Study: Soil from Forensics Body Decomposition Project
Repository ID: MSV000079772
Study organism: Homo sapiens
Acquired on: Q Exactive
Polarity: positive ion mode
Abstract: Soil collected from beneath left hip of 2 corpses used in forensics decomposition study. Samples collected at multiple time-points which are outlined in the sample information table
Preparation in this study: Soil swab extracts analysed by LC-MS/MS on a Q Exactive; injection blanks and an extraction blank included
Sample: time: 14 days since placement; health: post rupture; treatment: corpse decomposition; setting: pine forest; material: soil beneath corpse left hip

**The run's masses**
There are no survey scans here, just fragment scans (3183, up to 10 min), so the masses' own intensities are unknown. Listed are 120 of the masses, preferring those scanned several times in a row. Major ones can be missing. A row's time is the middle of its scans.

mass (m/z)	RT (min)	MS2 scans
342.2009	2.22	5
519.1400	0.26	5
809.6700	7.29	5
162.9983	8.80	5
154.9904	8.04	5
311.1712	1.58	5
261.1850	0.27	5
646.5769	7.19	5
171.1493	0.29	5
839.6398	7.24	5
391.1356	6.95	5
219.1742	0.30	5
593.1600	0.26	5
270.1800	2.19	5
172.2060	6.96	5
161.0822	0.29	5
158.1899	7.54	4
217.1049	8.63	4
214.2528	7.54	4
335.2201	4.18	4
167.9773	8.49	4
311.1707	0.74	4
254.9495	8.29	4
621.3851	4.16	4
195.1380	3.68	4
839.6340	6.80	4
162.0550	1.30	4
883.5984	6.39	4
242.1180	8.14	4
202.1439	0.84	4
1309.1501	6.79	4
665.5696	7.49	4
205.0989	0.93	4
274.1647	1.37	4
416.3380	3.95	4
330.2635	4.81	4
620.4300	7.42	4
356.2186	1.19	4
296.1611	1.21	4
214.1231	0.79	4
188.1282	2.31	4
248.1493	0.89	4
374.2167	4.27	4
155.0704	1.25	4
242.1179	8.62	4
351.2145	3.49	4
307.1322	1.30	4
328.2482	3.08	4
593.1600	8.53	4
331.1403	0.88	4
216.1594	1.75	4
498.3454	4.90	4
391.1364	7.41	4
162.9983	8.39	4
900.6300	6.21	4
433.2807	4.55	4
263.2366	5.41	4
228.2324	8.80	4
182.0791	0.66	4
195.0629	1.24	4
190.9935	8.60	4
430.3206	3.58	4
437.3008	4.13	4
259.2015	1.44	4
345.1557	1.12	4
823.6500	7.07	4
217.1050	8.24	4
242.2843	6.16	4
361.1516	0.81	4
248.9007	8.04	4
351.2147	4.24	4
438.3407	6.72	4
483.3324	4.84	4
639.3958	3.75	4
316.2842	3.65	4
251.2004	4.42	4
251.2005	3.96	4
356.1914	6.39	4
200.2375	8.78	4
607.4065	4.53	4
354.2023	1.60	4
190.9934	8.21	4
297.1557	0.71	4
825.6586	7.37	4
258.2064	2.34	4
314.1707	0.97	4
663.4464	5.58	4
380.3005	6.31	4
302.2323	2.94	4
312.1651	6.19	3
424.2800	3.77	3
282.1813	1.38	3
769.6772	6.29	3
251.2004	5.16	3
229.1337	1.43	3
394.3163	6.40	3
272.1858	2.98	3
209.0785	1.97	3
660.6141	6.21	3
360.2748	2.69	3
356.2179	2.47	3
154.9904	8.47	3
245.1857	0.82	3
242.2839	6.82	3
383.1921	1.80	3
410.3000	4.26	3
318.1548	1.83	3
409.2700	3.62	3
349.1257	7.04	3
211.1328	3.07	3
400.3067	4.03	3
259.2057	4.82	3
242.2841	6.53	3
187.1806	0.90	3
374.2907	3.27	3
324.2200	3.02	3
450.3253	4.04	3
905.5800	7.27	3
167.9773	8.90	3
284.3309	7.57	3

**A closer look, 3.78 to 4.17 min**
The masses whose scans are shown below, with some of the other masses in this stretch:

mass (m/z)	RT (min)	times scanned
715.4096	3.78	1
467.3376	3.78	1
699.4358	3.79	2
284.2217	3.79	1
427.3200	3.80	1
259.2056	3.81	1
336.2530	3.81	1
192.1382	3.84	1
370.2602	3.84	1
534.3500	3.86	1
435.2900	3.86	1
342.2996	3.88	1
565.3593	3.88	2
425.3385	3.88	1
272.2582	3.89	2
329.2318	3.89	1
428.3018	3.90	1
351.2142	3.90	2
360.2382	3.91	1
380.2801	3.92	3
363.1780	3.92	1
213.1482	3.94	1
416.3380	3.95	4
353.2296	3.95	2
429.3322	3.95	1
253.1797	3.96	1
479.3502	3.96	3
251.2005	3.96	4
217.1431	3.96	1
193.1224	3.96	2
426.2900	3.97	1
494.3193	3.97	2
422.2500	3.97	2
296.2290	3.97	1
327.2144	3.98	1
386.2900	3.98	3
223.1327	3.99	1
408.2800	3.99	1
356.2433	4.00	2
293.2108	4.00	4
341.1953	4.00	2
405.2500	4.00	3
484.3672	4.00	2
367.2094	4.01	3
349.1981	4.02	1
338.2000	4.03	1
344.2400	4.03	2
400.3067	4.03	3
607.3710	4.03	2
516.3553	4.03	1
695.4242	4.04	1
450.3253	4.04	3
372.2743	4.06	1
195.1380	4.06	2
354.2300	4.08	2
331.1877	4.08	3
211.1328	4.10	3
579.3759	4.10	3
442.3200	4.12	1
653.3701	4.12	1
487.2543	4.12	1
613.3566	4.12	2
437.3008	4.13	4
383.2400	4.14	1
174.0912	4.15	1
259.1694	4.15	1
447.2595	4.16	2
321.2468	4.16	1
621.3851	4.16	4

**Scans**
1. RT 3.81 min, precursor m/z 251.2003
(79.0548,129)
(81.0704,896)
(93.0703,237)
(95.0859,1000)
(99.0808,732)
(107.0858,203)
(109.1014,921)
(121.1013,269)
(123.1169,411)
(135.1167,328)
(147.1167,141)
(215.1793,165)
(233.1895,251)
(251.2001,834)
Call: Ion formula C16H27O2+; adduct and structure open. Confidence 1.00.
Annotated peaks: m/z 79.0548 C6H7+ loss of C10H20O2; m/z 81.0704 C6H9+ loss of C10H18O2; m/z 93.0703 C7H9+ loss of C9H18O2; m/z 95.0859 C7H11+ loss of C9H16O2; m/z 99.0808 C6H11O+ loss of C10H16O; m/z 107.0858 C8H11+ loss of C8H16O2; m/z 109.1014 C8H13+ loss of C8H14O2; m/z 123.1169 C9H15+ loss of C7H12O2; m/z 135.1167 C10H15+ loss of C6H12O2; m/z 147.1167 C11H15+ loss of C5H12O2; m/z 215.1793 C16H23+ loss of 2 H2O; m/z 233.1895 C16H25O+ loss of H2O; m/z 251.2001 C16H27O2+ precursor

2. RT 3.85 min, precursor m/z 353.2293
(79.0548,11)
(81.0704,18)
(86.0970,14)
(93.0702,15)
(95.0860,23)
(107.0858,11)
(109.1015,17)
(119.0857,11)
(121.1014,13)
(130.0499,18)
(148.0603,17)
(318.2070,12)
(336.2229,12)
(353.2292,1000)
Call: Low-mass fragments fit 130.0499 C5H8NO3+, 119.0857 C9H11+, 109.1015 C8H13+, 107.0858 C8H11+, 95.0860 C7H11+, 93.0702 C7H9+, 86.0970 C5H12N+, 81.0704 C6H9+, 79.0548 C6H7+. Often a marker: 86.0970 (leucine or isoleucine immonium); isomers are possible. No confident formula. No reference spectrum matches.

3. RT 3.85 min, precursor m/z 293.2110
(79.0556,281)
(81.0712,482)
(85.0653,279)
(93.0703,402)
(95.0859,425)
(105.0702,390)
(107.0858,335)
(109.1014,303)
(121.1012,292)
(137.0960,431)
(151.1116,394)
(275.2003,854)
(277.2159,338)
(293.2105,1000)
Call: Ion formula C18H29O3+; adduct and structure open. Confidence 0.99.
Annotated peaks: m/z 85.0653 C5H9O+; m/z 93.0703 C7H9+; m/z 95.0859 C7H11+ loss of C11H18O3; m/z 105.0702 C8H9+ loss of C10H20O3; m/z 107.0858 C8H11+ loss of C10H18O3; m/z 109.1014 C8H13+ loss of C10H16O3; m/z 137.0960 C9H13O+ loss of C9H16O2; m/z 151.1116 C10H15O+ loss of C8H14O2; m/z 275.2003 C18H27O2+ loss of H2O; m/z 293.2105 C18H29O3+ precursor

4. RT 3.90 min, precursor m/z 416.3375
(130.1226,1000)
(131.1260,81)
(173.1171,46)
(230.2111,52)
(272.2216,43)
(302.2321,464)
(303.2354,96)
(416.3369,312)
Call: Best formula C23H45NO5 as [M+H]+; not identified further.
Annotated peaks: m/z 130.1226 C7H16NO+; m/z 173.1171 C9H17O3+; m/z 230.2111 C13H28NO2+ loss of C10H18O3; m/z 272.2216 C15H30NO3+ loss of C8H16O2; m/z 302.2321 C16H32NO4+ loss of C7H14O; m/z 416.3369 C23H46NO5+ precursor

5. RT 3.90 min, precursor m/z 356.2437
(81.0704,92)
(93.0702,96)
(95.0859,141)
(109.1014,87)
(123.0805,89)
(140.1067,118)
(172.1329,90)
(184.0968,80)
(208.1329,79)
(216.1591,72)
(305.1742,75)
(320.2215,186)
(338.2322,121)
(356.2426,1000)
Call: Tentative composition C19H34NO5+. Confidence 0.83.
Annotated peaks: m/z 81.0704 C6H9+; m/z 93.0702 C7H9+; m/z 95.0859 C7H11+; m/z 109.1014 C8H13+; m/z 123.0805 C8H11O+; m/z 140.1067 C8H14NO+; m/z 172.1329 C9H18NO2+ loss of C10H16O3; m/z 184.0968 C9H14NO3+ loss of C10H20O2; m/z 208.1329 C12H18NO2+ loss of C7H16O3; m/z 216.1591 C11H22NO3+ loss of C8H12O2; m/z 320.2215 C19H30NO3+ loss of 2 H2O; m/z 338.2322 C19H32NO4+ loss of H2O; m/z 356.2426 C19H34NO5+ precursor

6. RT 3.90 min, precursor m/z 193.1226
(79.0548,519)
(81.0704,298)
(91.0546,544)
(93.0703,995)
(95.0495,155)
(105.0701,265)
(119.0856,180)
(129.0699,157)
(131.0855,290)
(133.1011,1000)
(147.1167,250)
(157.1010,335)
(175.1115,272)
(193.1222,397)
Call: Ion formula C12H17O2+; adduct and structure open. Confidence 1.00.
Annotated peaks: m/z 79.0548 C6H7+ loss of C6H10O2; m/z 81.0704 C6H9+ loss of C6H8O2; m/z 91.0546 C7H7+ loss of C5H10O2; m/z 93.0703 C7H9+ loss of C5H8O2; m/z 95.0495 C6H7O+ loss of C6H10O; m/z 105.0701 C8H9+ loss of C4H8O2; m/z 119.0856 C9H11+ loss of C3H6O2; m/z 129.0699 C10H9+; m/z 131.0855 C10H11+ loss of C2H6O2; m/z 147.1167 C11H15+ loss of CH2O2; m/z 157.1010 C12H13+ loss of 2 H2O; m/z 175.1115 C12H15O+ loss of H2O; m/z 193.1222 C12H17O2+ precursor

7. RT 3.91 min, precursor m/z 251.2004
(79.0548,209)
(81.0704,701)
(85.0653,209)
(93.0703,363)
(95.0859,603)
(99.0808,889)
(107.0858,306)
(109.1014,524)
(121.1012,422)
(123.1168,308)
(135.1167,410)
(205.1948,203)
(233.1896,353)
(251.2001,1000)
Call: Ion formula C16H27O2+; adduct and structure open. Confidence 1.00.
Annotated peaks: m/z 79.0548 C6H7+ loss of C10H20O2; m/z 81.0704 C6H9+ loss of C10H18O2; m/z 85.0653 C5H9O+ loss of C11H18O; m/z 93.0703 C7H9+ loss of C9H18O2; m/z 95.0859 C7H11+ loss of C9H16O2; m/z 99.0808 C6H11O+ loss of C10H16O; m/z 107.0858 C8H11+ loss of C8H16O2; m/z 109.1014 C8H13+ loss of C8H14O2; m/z 123.1168 C9H15+ loss of C7H12O2; m/z 135.1167 C10H15+ loss of C6H12O2; m/z 205.1948 C15H25+ loss of CH2O2; m/z 233.1896 C16H25O+ loss of H2O; m/z 251.2001 C16H27O2+ precursor

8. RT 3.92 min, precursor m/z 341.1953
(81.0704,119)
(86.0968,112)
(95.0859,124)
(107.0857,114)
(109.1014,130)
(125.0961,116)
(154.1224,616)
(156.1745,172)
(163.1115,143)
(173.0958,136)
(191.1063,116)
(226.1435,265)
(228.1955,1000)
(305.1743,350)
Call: Precursor loses 2 H2O to 305.1743. Low-mass fragments fit 156.1745 C10H22N+, 109.1014 C8H13+, 107.0857 C8H11+, 95.0859 C7H11+, 86.0968 C5H12N+, 81.0704 C6H9+. No confident formula. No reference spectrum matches.

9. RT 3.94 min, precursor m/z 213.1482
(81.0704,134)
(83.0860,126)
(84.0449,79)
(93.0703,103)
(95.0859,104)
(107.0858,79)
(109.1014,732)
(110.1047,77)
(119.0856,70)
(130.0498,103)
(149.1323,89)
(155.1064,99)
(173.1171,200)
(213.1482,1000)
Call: Ion formula C12H21O3+; adduct and structure open. Confidence 1.00.
Annotated peaks: m/z 81.0704 C6H9+ loss of C6H12O3; m/z 83.0860 C6H11+ loss of C6H10O3; m/z 93.0703 C7H9+ loss of C5H12O3; m/z 95.0859 C7H11+ loss of C5H10O3; m/z 107.0858 C8H11+ loss of C4H10O3; m/z 109.1014 C8H13+ loss of C4H8O3; m/z 119.0856 C9H11+; m/z 149.1323 C11H17+ loss of CH2O2 + H2O; m/z 155.1064 C9H15O2+ loss of C3H6O; m/z 173.1171 C9H17O3+ loss of C3H4; m/z 213.1482 C12H21O3+ precursor

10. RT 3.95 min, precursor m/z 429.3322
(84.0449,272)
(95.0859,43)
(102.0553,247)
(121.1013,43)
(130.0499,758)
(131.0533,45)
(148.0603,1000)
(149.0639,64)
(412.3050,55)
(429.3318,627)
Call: A weak lead: FA 18:1 amide of glutamic acid, C23H41NO5, [M+NH4]+. Confidence 0.62.
Annotated peaks: m/z 84.0449 C4H6NO+; m/z 95.0859 C7H11+; m/z 102.0553 C4H8NO2+; m/z 130.0499 C5H8NO3+; m/z 148.0603 C5H10NO4+; m/z 412.3050 C23H42NO5+ loss of NH3; m/z 429.3318 C23H45N2O5+ precursor

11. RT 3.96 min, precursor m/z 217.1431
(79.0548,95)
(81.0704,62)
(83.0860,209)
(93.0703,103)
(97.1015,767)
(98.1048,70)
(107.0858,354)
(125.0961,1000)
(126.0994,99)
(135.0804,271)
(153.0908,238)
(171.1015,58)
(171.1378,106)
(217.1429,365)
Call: Tentatively azelaic acid monoethyl ester, CCOC(=O)CCCCCCCC(=O)O (C11H20O4, [M+H]+). Confidence 0.55.
Structure candidates for C11H20O4 [M+H]+, most likely first: azelaic acid monoethyl ester, CCOC(=O)CCCCCCCC(=O)O 0.55; Undecanedioic acid, O=C(O)CCCCCCCCCC(=O)O 0.03; not listed 0.42
Annotated peaks: m/z 79.0548 C6H7+; m/z 81.0704 C6H9+ loss of C5H12O4; m/z 83.0860 C6H11+ loss of C5H10O4; m/z 93.0703 C7H9+; m/z 97.1015 C7H13+ loss of C4H8O4; m/z 107.0858 C8H11+; m/z 135.0804 C9H11O+; m/z 153.0908 C9H13O2+; m/z 171.1015 C9H15O3+ loss of C2H6O; m/z 171.1378 C10H19O2+ loss of CH2O2; m/z 217.1429 C11H21O4+ precursor

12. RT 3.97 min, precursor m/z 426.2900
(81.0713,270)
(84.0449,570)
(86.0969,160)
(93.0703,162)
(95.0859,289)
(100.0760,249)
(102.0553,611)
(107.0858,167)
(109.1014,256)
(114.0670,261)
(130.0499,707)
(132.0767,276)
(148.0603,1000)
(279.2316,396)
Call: Low-mass fragments fit 130.0499 C5H8NO3+, 109.1014 C8H13+, 107.0858 C8H11+, 102.0553 C4H8NO2+, 100.0760 C5H10NO+, 95.0859 C7H11+, 93.0703 C7H9+, 86.0969 C5H12N+, 84.0449 C4H6NO+. Often a marker: 86.0969 (leucine or isoleucine immonium), 84.0449 (glutamate or glutamine fragment); isomers are possible. No confident formula. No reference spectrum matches.

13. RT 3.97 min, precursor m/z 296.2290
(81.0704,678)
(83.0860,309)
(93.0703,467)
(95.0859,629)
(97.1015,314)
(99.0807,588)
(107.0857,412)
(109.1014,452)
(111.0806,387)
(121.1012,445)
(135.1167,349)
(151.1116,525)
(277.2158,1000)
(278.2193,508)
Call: Precursor loses H2O to 278.2193. Low-mass fragments fit 95.0859 C7H11+, 93.0703 C7H9+, 83.0860 C6H11+, 81.0704 C6H9+. No confident formula. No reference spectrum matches.

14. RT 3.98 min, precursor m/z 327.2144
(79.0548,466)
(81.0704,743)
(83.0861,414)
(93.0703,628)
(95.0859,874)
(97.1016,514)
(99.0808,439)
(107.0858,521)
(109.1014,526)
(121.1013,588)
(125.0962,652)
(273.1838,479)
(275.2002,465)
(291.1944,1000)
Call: Ion formula C18H31O5+; adduct and structure open. Confidence 1.00.
Annotated peaks: m/z 79.0548 C6H7+; m/z 81.0704 C6H9+; m/z 83.0861 C6H11+; m/z 93.0703 C7H9+; m/z 95.0859 C7H11+; m/z 97.1016 C7H13+; m/z 99.0808 C6H11O+; m/z 107.0858 C8H11+; m/z 109.1014 C8H13+

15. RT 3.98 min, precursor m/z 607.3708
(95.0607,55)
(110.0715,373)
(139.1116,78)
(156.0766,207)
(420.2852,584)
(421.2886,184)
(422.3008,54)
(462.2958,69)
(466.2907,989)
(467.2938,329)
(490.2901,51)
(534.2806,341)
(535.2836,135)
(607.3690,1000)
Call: Low-mass fragments fit 156.0766 C6H10N3O2+, 110.0715 C5H8N3+, 95.0607 C5H7N2+. Often a marker: 110.0715 (histidine immonium); isomers are possible. No confident formula. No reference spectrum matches.

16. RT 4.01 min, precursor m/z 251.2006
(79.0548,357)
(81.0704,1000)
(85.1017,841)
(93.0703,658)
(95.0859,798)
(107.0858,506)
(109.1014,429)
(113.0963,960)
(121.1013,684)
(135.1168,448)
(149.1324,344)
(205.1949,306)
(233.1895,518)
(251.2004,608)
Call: Ion formula C16H27O2+; adduct and structure open. Confidence 1.00.
Annotated peaks: m/z 79.0548 C6H7+ loss of C10H20O2; m/z 81.0704 C6H9+ loss of C10H18O2; m/z 85.1017 C6H13+ loss of C10H14O2; m/z 93.0703 C7H9+ loss of C9H18O2; m/z 95.0859 C7H11+ loss of C9H16O2; m/z 107.0858 C8H11+ loss of C8H16O2; m/z 109.1014 C8H13+ loss of C8H14O2; m/z 113.0963 C7H13O+ loss of C9H14O; m/z 135.1168 C10H15+ loss of C6H12O2; m/z 149.1324 C11H17+ loss of C5H10O2; m/z 205.1949 C15H25+ loss of CH2O2; m/z 233.1895 C16H25O+ loss of H2O; m/z 251.2004 C16H27O2+ precursor

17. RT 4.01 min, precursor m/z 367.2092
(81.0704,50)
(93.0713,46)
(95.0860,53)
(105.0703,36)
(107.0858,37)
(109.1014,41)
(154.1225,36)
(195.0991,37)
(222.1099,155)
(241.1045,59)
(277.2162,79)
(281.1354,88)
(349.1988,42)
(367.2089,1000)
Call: C18H32NaO6+; most likely C18H32O6 as [M+Na]+. No structure assigned. Confidence 0.93.
Annotated peaks: m/z 81.0704 C6H9+; m/z 95.0860 C7H11+; m/z 105.0703 C8H9+; m/z 107.0858 C8H11+; m/z 109.1014 C8H13+; m/z 195.0991 C9H16NaO3+ loss of C9H16O3; m/z 241.1045 C10H18NaO5+ loss of C8H14O; m/z 281.1354 C13H22NaO5+ loss of C5H10O; m/z 349.1988 C18H30NaO5+ loss of H2O; m/z 367.2089 C18H32NaO6+ precursor

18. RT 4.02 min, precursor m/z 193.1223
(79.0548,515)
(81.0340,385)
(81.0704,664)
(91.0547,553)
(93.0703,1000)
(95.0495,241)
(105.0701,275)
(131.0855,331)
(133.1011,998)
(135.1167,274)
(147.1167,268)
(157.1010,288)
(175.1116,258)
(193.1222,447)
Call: Ion formula C12H17O2+; adduct and structure open. Confidence 1.00.
Annotated peaks: m/z 79.0548 C6H7+ loss of C6H10O2; m/z 81.0340 C5H5O+ loss of C7H12O; m/z 81.0704 C6H9+ loss of C6H8O2; m/z 91.0547 C7H7+ loss of C5H10O2; m/z 93.0703 C7H9+ loss of C5H8O2; m/z 95.0495 C6H7O+ loss of C6H10O; m/z 105.0701 C8H9+ loss of C4H8O2; m/z 131.0855 C10H11+ loss of C2H6O2; m/z 135.1167 C10H15+ loss of C2H2O2; m/z 147.1167 C11H15+ loss of CH2O2; m/z 157.1010 C12H13+ loss of 2 H2O; m/z 175.1116 C12H15O+ loss of H2O; m/z 193.1222 C12H17O2+ precursor

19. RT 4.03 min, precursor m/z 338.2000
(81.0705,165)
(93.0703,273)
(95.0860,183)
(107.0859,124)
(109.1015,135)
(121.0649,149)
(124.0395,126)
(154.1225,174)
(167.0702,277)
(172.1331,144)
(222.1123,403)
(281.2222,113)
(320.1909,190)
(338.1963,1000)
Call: Precursor loses H2O to 320.1909. Low-mass fragments fit 124.0395 C6H6NO2+, 121.0649 C8H9O+, 109.1015 C8H13+, 107.0859 C8H11+, 95.0860 C7H11+, 93.0703 C7H9+, 81.0705 C6H9+. No confident formula. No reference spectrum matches.

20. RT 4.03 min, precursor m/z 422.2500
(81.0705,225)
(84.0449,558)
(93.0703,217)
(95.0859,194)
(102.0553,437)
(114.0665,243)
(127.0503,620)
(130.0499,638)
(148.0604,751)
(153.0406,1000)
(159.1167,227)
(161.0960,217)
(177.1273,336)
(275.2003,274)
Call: Low-mass fragments fit 159.1167 C12H15+, 130.0499 C5H8NO3+, 127.0503 C5H7N2O2+, 114.0665 C4H8N3O+, 102.0553 C4H8NO2+, 95.0859 C7H11+, 93.0703 C7H9+, 84.0449 C4H6NO+, 81.0705 C6H9+. Often a marker: 84.0449 (glutamate or glutamine fragment); isomers are possible. No confident formula. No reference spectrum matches.

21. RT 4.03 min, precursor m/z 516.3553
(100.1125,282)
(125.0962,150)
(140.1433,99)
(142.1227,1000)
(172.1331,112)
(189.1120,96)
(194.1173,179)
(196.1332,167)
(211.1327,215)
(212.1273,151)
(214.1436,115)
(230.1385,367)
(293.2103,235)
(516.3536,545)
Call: Low-mass fragments fit 142.1227 C8H16NO+, 140.1433 C9H18N+, 100.1125 C6H14N+. Candidate ion formulas, none certain: C26H51N3O5P+, score 0.21. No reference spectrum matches.

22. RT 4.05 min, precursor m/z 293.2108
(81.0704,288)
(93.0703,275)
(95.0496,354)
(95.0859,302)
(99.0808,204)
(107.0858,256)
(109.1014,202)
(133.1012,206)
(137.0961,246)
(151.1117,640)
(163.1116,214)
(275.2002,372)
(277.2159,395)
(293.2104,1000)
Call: Ion formula C18H29O3+; adduct and structure open. Confidence 1.00. Class: Fatty Acyls.
Annotated peaks: m/z 81.0704 C6H9+; m/z 93.0703 C7H9+; m/z 95.0496 C6H7O+ loss of C12H22O2; m/z 95.0859 C7H11+ loss of C11H18O3; m/z 99.0808 C6H11O+ loss of C12H18O2; m/z 107.0858 C8H11+ loss of C10H18O3; m/z 109.1014 C8H13+ loss of C10H16O3; m/z 137.0961 C9H13O+ loss of C9H16O2; m/z 151.1117 C10H15O+ loss of C8H14O2; m/z 163.1116 C11H15O+ loss of C7H14O2; m/z 275.2002 C18H27O2+ loss of H2O; m/z 293.2104 C18H29O3+ precursor

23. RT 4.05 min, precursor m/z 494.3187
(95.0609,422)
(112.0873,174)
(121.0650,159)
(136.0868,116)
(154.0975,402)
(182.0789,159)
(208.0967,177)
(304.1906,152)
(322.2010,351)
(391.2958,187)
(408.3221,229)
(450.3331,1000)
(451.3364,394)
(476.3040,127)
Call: Low-mass fragments fit 154.0975 C7H12N3O+, 136.0868 C7H10N3+, 121.0650 C8H9O+, 112.0873 C5H10N3+, 95.0609 C5H7N2+. No confident formula. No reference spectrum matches.

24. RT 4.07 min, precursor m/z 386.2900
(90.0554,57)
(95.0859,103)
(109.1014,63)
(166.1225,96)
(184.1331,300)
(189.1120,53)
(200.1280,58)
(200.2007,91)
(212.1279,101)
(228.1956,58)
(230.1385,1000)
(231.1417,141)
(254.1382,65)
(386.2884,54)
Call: Tentative composition C21H40NO5+. Confidence 0.65.
Annotated peaks: m/z 90.0554 C3H8NO2+; m/z 95.0859 C7H11+; m/z 109.1014 C8H13+; m/z 166.1225 C10H16NO+; m/z 184.1331 C10H18NO2+; m/z 189.1120 C9H17O4+ loss of C12H23NO; m/z 200.1280 C10H18NO3+ loss of C11H22O2; m/z 200.2007 C12H26NO+ loss of C9H14O4; m/z 212.1279 C11H18NO3+ loss of C10H22O2; m/z 228.1956 C13H26NO2+ loss of C8H14O3; m/z 230.1385 C11H20NO4+ loss of C10H20O; m/z 386.2884 C21H40NO5+ precursor

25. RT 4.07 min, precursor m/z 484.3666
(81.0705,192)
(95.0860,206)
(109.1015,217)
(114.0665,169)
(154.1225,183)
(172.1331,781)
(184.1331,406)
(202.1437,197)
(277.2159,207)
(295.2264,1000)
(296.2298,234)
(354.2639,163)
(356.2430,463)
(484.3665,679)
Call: Low-mass fragments fit 114.0665 C4H8N3O+, 109.1015 C8H13+, 95.0860 C7H11+, 81.0705 C6H9+. No confident formula. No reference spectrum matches.

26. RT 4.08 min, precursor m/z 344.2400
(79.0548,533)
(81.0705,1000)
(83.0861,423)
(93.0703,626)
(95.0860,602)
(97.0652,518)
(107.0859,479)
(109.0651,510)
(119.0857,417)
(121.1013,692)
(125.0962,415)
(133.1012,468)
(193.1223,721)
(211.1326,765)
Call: Low-mass fragments fit 119.0857 C9H11+, 109.0651 C7H9O+, 107.0859 C8H11+, 97.0652 C6H9O+, 95.0860 C7H11+, 93.0703 C7H9+, 83.0861 C6H11+, 81.0705 C6H9+, 79.0548 C6H7+. No confident formula. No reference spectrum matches.

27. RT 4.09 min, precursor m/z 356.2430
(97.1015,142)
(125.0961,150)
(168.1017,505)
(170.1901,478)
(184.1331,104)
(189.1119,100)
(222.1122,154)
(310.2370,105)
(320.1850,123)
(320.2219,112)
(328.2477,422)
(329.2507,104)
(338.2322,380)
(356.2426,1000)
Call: Tentative composition C19H34NO5+. A better scan would help confirm this. Confidence 0.69.
Annotated peaks: m/z 97.1015 C7H13+; m/z 168.1017 C9H14NO2+ loss of C10H20O3; m/z 170.1901 C11H24N+ loss of C8H10O5; m/z 184.1331 C10H18NO2+ loss of C9H16O3; m/z 189.1119 C9H17O4+ loss of C10H17NO; m/z 310.2370 C18H32NO3+ loss of CH2O2; m/z 320.2219 C19H30NO3+ loss of 2 H2O; m/z 328.2477 C18H34NO4+ loss of CO; m/z 338.2322 C19H32NO4+ loss of H2O; m/z 356.2426 C19H34NO5+ precursor

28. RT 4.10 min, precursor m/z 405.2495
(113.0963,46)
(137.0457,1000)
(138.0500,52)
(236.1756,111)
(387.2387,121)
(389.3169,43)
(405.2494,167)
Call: Precursor loses H2O to 387.2387. Candidate ion formulas, none certain: C21H33N4O4+, score 0.73. The first would be C21H32N4O4 as [M+H]+. Assuming C21H33N4O4+: fragments: 387.2387 C21H31N4O3+, 236.1756 C13H22N3O+, 137.0457 C5H5N4O+, 113.0963 C7H13O+. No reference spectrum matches.

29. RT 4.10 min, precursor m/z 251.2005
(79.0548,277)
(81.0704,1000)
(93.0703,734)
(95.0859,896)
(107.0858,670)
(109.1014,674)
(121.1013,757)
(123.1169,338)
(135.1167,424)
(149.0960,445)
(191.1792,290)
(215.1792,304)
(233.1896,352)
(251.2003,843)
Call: Ion formula C16H27O2+; adduct and structure open. Confidence 1.00.
Annotated peaks: m/z 79.0548 C6H7+ loss of C10H20O2; m/z 81.0704 C6H9+ loss of C10H18O2; m/z 93.0703 C7H9+ loss of C9H18O2; m/z 95.0859 C7H11+ loss of C9H16O2; m/z 107.0858 C8H11+ loss of C8H16O2; m/z 109.1014 C8H13+ loss of C8H14O2; m/z 123.1169 C9H15+ loss of C7H12O2; m/z 135.1167 C10H15+ loss of C6H12O2; m/z 149.0960 C10H13O+ loss of C6H14O; m/z 191.1792 C14H23+ loss of C2H4O2; m/z 215.1792 C16H23+ loss of 2 H2O; m/z 233.1896 C16H25O+ loss of H2O; m/z 251.2003 C16H27O2+ precursor

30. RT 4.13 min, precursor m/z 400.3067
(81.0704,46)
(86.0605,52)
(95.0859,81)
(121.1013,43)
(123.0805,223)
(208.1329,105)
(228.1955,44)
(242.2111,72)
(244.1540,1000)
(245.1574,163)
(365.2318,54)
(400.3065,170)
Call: Low-mass fragments fit 123.0805 C8H11O+, 95.0859 C7H11+, 86.0605 C4H8NO+. Candidate ion formulas, none certain: C22H42NO5+, score 0.43. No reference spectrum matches.

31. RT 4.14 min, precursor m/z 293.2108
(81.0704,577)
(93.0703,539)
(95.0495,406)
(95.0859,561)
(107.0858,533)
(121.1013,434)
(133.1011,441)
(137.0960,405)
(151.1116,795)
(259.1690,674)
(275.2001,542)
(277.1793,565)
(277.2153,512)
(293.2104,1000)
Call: Ion formula C18H29O3+; adduct and structure open. Confidence 1.00.
Annotated peaks: m/z 81.0704 C6H9+; m/z 93.0703 C7H9+; m/z 95.0495 C6H7O+ loss of C12H22O2; m/z 95.0859 C7H11+ loss of C11H18O3; m/z 107.0858 C8H11+ loss of C10H18O3; m/z 137.0960 C9H13O+ loss of C9H16O2; m/z 151.1116 C10H15O+ loss of C8H14O2; m/z 259.1690 C17H23O2+; m/z 275.2001 C18H27O2+ loss of H2O; m/z 277.1793 C17H25O3+ loss of CH4; m/z 293.2104 C18H29O3+ precursor

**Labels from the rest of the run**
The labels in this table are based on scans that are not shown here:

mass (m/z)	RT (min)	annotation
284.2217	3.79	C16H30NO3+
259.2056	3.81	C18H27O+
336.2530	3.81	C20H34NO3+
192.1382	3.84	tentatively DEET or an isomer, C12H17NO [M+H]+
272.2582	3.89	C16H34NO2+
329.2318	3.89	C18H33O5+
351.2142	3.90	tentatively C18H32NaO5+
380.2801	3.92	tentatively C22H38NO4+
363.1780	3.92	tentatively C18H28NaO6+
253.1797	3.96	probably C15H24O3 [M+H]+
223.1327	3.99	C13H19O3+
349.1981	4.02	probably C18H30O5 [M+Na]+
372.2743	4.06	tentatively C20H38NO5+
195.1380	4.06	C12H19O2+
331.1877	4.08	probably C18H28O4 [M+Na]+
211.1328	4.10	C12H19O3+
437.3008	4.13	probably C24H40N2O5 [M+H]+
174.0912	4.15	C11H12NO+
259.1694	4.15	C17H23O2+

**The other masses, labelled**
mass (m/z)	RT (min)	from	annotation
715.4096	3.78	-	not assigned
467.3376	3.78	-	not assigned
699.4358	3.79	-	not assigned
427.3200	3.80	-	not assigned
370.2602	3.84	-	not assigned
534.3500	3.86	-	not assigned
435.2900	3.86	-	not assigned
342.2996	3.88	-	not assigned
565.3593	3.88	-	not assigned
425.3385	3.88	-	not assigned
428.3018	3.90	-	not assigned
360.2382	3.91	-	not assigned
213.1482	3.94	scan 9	C12H21O3+
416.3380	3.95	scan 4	probably C23H45NO5 [M+H]+
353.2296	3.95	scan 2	not assigned
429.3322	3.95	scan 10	tentatively FA 18:1 amide of glutamic acid, C23H41NO5 [M+NH4]+
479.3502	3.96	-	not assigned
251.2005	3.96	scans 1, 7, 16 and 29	C16H27O2+
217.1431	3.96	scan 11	tentatively azelaic acid monoethyl ester, C11H20O4 [M+H]+
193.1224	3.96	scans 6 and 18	C12H17O2+
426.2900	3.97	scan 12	not assigned
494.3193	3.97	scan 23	not assigned
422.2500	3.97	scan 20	not assigned
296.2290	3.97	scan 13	not assigned
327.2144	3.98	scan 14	C18H31O5+
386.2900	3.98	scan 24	tentatively C21H40NO5+
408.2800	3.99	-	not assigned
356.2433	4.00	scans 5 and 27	tentatively C19H34NO5+
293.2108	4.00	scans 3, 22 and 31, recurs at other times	C18H29O3+ (perhaps background, or a peak's tail)
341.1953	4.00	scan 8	not assigned
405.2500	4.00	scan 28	not assigned
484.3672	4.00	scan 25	not assigned
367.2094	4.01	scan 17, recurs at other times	probably C18H32O6 [M+Na]+ (perhaps background, or a peak's tail)
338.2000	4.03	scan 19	not assigned
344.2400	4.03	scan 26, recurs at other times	not assigned (perhaps background, or a peak's tail)
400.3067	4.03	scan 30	not assigned
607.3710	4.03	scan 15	not assigned
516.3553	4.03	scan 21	not assigned
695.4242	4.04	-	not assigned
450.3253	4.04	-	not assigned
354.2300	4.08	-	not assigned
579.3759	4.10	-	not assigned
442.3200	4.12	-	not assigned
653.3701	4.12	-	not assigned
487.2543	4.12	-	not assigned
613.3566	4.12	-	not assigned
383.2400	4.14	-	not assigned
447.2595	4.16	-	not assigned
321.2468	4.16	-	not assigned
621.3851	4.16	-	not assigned